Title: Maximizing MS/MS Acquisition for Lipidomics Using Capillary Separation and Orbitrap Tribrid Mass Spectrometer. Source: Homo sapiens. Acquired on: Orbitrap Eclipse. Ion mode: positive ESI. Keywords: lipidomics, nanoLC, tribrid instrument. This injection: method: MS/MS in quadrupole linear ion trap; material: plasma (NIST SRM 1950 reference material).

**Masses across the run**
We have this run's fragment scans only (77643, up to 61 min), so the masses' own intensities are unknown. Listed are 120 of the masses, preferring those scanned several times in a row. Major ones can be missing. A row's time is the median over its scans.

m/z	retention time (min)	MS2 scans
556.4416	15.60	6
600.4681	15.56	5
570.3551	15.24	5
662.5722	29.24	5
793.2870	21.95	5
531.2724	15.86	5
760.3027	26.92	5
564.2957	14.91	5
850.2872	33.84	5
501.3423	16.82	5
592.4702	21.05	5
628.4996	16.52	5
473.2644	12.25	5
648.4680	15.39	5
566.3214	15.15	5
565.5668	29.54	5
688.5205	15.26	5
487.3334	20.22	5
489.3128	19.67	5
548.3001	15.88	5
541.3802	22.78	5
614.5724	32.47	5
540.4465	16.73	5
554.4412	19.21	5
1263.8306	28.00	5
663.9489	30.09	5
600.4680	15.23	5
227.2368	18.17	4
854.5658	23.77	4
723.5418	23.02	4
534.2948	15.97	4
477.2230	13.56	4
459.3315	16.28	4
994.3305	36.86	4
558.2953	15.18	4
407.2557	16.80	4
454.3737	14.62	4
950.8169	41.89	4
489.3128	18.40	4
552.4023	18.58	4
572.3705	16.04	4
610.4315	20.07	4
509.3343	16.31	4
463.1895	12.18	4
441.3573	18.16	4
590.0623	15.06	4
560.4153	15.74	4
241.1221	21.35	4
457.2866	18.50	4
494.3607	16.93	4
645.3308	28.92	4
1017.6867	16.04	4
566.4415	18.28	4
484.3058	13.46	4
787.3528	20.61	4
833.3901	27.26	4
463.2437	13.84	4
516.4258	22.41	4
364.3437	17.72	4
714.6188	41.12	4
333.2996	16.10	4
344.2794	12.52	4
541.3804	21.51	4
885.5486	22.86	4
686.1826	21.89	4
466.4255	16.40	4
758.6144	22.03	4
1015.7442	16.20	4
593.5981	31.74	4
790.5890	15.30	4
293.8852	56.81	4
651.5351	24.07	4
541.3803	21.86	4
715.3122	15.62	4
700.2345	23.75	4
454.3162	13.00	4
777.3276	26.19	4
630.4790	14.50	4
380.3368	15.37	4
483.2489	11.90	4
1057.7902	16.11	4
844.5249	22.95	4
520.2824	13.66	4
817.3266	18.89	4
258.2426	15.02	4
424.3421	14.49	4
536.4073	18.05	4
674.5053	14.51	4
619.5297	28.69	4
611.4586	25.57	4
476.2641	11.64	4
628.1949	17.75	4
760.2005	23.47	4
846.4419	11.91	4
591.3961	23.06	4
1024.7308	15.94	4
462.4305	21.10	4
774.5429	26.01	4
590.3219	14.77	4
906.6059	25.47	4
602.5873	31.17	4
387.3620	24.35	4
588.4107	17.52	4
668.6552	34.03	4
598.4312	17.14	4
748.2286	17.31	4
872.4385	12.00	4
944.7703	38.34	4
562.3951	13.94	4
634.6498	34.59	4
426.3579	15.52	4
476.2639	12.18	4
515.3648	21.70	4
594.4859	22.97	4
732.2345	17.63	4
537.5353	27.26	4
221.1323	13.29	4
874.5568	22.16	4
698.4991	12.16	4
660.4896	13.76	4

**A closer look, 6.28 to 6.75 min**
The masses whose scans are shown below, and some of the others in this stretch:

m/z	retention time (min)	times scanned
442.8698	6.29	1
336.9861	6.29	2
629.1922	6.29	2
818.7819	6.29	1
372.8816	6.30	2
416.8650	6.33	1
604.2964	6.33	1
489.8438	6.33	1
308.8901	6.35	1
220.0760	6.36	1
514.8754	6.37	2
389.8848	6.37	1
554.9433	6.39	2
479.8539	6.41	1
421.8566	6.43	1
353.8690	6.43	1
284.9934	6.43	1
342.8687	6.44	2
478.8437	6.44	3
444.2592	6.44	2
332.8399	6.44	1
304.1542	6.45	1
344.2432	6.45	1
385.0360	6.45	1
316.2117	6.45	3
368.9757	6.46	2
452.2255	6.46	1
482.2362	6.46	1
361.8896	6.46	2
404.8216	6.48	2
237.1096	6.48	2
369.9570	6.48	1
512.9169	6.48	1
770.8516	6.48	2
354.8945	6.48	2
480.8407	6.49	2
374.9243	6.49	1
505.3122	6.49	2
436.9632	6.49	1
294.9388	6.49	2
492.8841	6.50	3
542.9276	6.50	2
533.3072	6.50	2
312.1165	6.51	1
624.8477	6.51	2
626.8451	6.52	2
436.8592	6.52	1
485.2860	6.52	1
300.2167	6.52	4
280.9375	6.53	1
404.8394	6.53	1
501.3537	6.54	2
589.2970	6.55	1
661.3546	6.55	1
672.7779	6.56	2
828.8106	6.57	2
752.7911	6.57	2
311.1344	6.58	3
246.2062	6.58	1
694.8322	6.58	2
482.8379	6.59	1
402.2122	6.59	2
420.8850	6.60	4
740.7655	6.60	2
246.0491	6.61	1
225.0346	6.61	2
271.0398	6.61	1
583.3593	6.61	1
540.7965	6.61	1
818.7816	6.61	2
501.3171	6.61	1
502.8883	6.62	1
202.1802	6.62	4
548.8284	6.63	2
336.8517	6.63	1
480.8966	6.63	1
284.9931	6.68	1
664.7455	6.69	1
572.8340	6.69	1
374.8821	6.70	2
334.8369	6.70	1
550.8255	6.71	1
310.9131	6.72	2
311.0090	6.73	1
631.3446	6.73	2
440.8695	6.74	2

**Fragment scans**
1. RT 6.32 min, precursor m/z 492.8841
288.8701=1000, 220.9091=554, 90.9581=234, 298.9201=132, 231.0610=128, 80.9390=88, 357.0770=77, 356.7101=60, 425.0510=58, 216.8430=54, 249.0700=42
Likely inorganic or metal-containing ion. Estimated probability 0.65.

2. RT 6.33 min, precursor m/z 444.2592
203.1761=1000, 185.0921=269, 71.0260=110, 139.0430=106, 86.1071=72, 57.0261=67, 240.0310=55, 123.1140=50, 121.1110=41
Ion formula probably C22H38NO8+. Much of the strong signal is not assigned to this ion.

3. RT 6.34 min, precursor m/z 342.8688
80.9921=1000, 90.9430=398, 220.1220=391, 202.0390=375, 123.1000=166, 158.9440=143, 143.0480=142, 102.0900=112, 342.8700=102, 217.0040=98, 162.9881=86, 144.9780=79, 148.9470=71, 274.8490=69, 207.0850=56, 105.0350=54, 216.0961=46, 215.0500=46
Likely salt cluster ion: C3H3O6Cl2Na6+. A better scan would help confirm this. Estimated probability 0.93.

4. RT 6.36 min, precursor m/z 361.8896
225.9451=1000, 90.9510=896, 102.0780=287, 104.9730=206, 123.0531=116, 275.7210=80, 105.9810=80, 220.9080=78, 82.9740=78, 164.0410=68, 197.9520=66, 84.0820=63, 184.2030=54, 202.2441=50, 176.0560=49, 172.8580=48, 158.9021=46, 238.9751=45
Likely inorganic or metal-containing ion. A better scan would help confirm this. Estimated probability 0.78.

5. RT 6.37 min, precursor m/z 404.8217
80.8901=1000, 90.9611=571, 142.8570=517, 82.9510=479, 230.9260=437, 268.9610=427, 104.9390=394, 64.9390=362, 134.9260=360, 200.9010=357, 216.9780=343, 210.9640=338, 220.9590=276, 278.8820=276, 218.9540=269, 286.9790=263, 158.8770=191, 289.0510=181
Likely inorganic or metal-containing ion. Estimated probability 0.65.

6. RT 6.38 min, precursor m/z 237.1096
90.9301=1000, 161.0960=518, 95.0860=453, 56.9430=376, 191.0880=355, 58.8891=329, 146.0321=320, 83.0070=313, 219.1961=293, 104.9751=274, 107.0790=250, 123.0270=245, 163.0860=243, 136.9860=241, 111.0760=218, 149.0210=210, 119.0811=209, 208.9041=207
No confident formula. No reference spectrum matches.

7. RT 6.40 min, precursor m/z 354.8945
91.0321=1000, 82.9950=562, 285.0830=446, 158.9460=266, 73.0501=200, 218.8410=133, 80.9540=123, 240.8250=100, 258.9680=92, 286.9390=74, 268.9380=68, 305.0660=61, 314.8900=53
Likely inorganic or metal-containing ion. A better scan would help confirm this. Estimated probability 0.78.

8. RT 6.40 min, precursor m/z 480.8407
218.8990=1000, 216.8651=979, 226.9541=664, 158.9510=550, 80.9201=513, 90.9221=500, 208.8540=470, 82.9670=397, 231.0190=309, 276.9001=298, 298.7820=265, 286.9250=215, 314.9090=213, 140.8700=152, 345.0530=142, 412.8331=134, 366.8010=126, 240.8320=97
Likely inorganic or metal-containing ion. Estimated probability 0.65.

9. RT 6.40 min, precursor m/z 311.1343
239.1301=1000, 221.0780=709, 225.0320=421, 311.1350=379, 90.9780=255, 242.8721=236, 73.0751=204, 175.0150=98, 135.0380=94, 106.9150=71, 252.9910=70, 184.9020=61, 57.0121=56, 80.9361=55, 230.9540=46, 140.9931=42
Likely siloxane background ion. A better scan would help confirm this. Estimated probability 0.93.

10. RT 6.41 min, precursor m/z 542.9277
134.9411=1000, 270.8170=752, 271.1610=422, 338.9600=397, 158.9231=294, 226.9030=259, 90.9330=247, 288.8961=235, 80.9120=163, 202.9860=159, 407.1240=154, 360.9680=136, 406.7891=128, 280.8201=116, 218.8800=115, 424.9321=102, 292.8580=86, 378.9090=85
Likely inorganic or metal-containing ion. Estimated probability 0.65.

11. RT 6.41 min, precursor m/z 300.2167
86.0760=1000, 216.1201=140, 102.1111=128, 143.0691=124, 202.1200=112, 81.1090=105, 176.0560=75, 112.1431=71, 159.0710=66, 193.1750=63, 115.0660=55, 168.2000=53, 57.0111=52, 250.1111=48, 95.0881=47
Composition C16H30NO4+; not identified further. A better scan would help confirm this. Much of the strong signal is not assigned to this ion.

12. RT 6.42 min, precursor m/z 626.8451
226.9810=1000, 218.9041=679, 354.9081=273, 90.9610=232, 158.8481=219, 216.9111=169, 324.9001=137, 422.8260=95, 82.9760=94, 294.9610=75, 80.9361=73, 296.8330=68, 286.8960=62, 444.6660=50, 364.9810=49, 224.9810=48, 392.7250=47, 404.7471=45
Likely inorganic or metal-containing ion. Estimated probability 0.65.

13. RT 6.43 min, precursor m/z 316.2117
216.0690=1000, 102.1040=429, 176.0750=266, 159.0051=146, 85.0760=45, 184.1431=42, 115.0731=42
Ion formula probably C16H30NO5+. A better scan would help confirm this. Much of the strong signal is not assigned to this ion.

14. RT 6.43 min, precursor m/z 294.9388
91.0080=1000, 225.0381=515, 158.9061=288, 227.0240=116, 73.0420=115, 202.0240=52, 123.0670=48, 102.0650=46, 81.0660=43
Likely salt cluster ion. A better scan would help confirm this. Estimated probability 0.87.

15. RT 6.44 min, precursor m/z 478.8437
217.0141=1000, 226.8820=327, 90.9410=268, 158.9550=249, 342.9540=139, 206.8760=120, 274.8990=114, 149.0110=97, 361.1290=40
Likely inorganic or metal-containing ion. A better scan would help confirm this. Estimated probability 0.78.

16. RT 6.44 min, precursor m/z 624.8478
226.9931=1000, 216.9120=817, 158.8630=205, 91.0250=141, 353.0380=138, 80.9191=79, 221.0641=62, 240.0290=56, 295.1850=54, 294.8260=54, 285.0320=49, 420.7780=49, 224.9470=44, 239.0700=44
Likely inorganic or metal-containing ion. A better scan would help confirm this. Estimated probability 0.78.

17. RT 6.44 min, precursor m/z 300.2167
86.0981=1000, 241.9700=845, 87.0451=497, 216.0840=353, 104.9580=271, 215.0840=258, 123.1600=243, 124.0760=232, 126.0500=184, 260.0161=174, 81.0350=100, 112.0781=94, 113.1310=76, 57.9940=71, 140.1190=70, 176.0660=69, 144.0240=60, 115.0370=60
Ion formula probably C16H30NO4+. Much of the strong signal is not assigned to this ion.

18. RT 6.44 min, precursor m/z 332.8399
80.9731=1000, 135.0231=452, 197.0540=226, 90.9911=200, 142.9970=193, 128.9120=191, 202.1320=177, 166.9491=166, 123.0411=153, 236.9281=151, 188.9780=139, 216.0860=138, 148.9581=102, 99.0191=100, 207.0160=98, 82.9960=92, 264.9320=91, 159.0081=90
No confident formula. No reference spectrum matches.

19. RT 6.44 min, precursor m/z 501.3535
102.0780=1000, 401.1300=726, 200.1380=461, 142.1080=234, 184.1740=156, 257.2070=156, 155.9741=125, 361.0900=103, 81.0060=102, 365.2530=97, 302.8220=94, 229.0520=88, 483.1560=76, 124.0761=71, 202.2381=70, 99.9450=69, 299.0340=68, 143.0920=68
No confident formula. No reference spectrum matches.

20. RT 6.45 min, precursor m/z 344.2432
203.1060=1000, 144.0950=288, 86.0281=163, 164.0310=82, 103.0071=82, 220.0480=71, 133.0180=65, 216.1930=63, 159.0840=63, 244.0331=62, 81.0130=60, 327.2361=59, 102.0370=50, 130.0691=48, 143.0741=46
Ion formula probably C18H34NO5+. Much of the strong signal is not assigned to this ion.

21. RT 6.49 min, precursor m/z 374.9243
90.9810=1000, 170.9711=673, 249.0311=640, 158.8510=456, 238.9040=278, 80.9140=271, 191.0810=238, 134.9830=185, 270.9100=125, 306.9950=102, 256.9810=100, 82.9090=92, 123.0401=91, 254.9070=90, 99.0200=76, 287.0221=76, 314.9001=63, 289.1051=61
Likely inorganic or metal-containing ion. Estimated probability 0.65.

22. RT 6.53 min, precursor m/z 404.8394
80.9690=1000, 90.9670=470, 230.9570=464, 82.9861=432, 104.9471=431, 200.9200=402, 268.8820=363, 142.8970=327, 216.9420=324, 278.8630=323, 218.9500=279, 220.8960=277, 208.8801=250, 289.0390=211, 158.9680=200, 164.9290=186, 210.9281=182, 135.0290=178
Likely inorganic or metal-containing ion. Estimated probability 0.65.

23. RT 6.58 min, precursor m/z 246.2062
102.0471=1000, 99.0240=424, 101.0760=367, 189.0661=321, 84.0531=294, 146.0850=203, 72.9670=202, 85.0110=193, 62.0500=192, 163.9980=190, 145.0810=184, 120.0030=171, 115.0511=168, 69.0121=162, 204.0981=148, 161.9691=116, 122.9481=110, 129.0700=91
Ion formula probably C13H28NO3+.

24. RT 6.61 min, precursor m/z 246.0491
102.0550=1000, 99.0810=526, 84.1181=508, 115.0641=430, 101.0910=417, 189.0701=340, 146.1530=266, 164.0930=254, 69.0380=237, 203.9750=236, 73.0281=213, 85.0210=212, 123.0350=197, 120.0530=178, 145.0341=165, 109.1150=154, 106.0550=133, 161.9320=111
No confident formula. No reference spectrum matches.

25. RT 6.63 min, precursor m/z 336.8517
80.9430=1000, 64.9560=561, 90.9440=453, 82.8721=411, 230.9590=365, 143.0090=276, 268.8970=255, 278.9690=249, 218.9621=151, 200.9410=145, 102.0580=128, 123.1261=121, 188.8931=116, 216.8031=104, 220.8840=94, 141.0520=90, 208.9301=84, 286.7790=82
Likely inorganic or metal-containing ion. Estimated probability 0.65.

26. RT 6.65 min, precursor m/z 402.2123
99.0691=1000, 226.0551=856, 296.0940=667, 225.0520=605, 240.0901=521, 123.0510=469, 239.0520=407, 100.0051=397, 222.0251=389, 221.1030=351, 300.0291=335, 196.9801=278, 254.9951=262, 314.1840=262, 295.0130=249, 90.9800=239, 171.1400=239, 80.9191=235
Ion formula probably C19H32NO8+. A better scan would help confirm this. Much of the strong signal is not assigned to this ion.

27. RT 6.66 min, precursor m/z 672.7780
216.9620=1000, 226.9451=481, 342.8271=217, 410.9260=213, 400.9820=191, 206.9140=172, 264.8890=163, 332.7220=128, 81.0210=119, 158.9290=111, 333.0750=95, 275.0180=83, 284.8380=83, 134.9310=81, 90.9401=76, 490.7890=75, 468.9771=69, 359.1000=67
Likely inorganic or metal-containing ion. Estimated probability 0.65.

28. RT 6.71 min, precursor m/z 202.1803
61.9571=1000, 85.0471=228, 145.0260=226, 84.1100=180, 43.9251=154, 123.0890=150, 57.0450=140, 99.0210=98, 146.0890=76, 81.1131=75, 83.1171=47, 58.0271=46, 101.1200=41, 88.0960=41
Ion formula probably C11H24NO2+.

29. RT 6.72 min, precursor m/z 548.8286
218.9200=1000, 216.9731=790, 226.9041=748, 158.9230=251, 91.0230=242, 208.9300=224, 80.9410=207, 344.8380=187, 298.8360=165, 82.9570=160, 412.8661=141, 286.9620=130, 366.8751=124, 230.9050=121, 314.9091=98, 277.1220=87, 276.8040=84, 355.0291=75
Likely inorganic or metal-containing ion. Estimated probability 0.65.

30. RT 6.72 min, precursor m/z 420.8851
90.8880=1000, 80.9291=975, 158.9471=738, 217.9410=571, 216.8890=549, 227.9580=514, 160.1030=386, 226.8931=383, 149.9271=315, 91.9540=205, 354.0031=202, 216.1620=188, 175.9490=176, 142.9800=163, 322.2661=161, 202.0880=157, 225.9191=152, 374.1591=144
Likely inorganic or metal-containing ion. Estimated probability 0.65.

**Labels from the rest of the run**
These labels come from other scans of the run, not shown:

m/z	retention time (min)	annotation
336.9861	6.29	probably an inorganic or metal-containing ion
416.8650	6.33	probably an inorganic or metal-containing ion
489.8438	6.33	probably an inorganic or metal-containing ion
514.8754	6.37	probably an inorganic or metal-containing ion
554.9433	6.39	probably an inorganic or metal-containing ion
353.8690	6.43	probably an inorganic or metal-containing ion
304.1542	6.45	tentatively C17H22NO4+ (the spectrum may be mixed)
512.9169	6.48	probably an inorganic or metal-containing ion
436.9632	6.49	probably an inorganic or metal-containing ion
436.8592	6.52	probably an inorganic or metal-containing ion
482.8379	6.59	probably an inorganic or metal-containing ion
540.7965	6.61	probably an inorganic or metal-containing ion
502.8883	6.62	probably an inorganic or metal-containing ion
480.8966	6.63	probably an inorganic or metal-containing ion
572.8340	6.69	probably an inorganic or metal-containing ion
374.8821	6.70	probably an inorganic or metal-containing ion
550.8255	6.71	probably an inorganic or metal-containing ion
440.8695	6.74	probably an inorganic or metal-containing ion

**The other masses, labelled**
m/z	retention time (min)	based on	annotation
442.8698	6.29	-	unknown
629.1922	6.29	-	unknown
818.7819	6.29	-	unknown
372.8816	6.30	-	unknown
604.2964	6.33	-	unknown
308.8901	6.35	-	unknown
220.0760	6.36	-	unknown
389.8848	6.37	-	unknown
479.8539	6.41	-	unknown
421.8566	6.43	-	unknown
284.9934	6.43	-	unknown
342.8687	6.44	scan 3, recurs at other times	probably a salt cluster ion (perhaps background, or a peak's tail)
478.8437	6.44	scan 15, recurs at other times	probably an inorganic or metal-containing ion (perhaps background, or a peak's tail)
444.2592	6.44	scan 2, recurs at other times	tentatively C22H38NO8+ (the spectrum may be mixed) (perhaps background, or a peak's tail)
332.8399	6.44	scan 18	unknown
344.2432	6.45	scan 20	tentatively C18H34NO5+ (the spectrum may be mixed)
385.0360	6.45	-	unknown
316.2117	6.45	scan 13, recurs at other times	tentatively C16H30NO5+ (the spectrum may be mixed) (perhaps background, or a peak's tail)
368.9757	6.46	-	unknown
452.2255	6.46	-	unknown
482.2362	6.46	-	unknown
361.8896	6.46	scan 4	probably an inorganic or metal-containing ion
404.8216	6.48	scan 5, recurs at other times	probably an inorganic or metal-containing ion (perhaps background, or a peak's tail)
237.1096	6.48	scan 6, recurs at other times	unknown (perhaps background, or a peak's tail)
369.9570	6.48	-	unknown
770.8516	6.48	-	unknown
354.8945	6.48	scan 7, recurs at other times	probably an inorganic or metal-containing ion (perhaps background, or a peak's tail)
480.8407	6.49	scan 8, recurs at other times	probably an inorganic or metal-containing ion (perhaps background, or a peak's tail)
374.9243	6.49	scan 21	probably an inorganic or metal-containing ion
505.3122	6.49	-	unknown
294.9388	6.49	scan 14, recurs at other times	probably a salt cluster ion (perhaps background, or a peak's tail)
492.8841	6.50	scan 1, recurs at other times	probably an inorganic or metal-containing ion (perhaps background, or a peak's tail)
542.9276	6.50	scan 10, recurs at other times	probably an inorganic or metal-containing ion (perhaps background, or a peak's tail)
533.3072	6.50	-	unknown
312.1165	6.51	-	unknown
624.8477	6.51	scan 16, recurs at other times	probably an inorganic or metal-containing ion (perhaps background, or a peak's tail)
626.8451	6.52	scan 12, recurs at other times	probably an inorganic or metal-containing ion (perhaps background, or a peak's tail)
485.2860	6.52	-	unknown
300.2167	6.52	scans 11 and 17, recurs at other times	probably C16H30NO4+ (the spectrum may be mixed) (perhaps background, or a peak's tail)
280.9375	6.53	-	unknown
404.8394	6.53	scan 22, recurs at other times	probably an inorganic or metal-containing ion (perhaps background, or a peak's tail)
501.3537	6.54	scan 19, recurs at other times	unknown (perhaps background, or a peak's tail)
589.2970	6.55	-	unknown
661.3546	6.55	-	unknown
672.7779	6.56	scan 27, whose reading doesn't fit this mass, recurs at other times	unknown (perhaps background, or a peak's tail)
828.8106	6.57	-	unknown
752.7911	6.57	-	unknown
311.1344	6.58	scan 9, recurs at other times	probably a siloxane background ion (perhaps background, or a peak's tail)
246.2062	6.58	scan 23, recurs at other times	tentatively C13H28NO3+ (perhaps background, or a peak's tail)
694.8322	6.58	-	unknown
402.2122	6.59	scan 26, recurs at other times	tentatively C19H32NO8+ (the spectrum may be mixed) (perhaps background, or a peak's tail)
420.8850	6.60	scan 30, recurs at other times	probably an inorganic or metal-containing ion (perhaps background, or a peak's tail)
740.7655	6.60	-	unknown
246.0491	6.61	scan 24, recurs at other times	unknown (perhaps background, or a peak's tail)
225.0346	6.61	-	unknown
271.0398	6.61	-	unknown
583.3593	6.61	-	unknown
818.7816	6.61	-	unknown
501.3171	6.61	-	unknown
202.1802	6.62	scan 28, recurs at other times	tentatively C11H24NO2+ (perhaps background, or a peak's tail)
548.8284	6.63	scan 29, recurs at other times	probably an inorganic or metal-containing ion (perhaps background, or a peak's tail)
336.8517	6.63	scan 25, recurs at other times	probably an inorganic or metal-containing ion (perhaps background, or a peak's tail)
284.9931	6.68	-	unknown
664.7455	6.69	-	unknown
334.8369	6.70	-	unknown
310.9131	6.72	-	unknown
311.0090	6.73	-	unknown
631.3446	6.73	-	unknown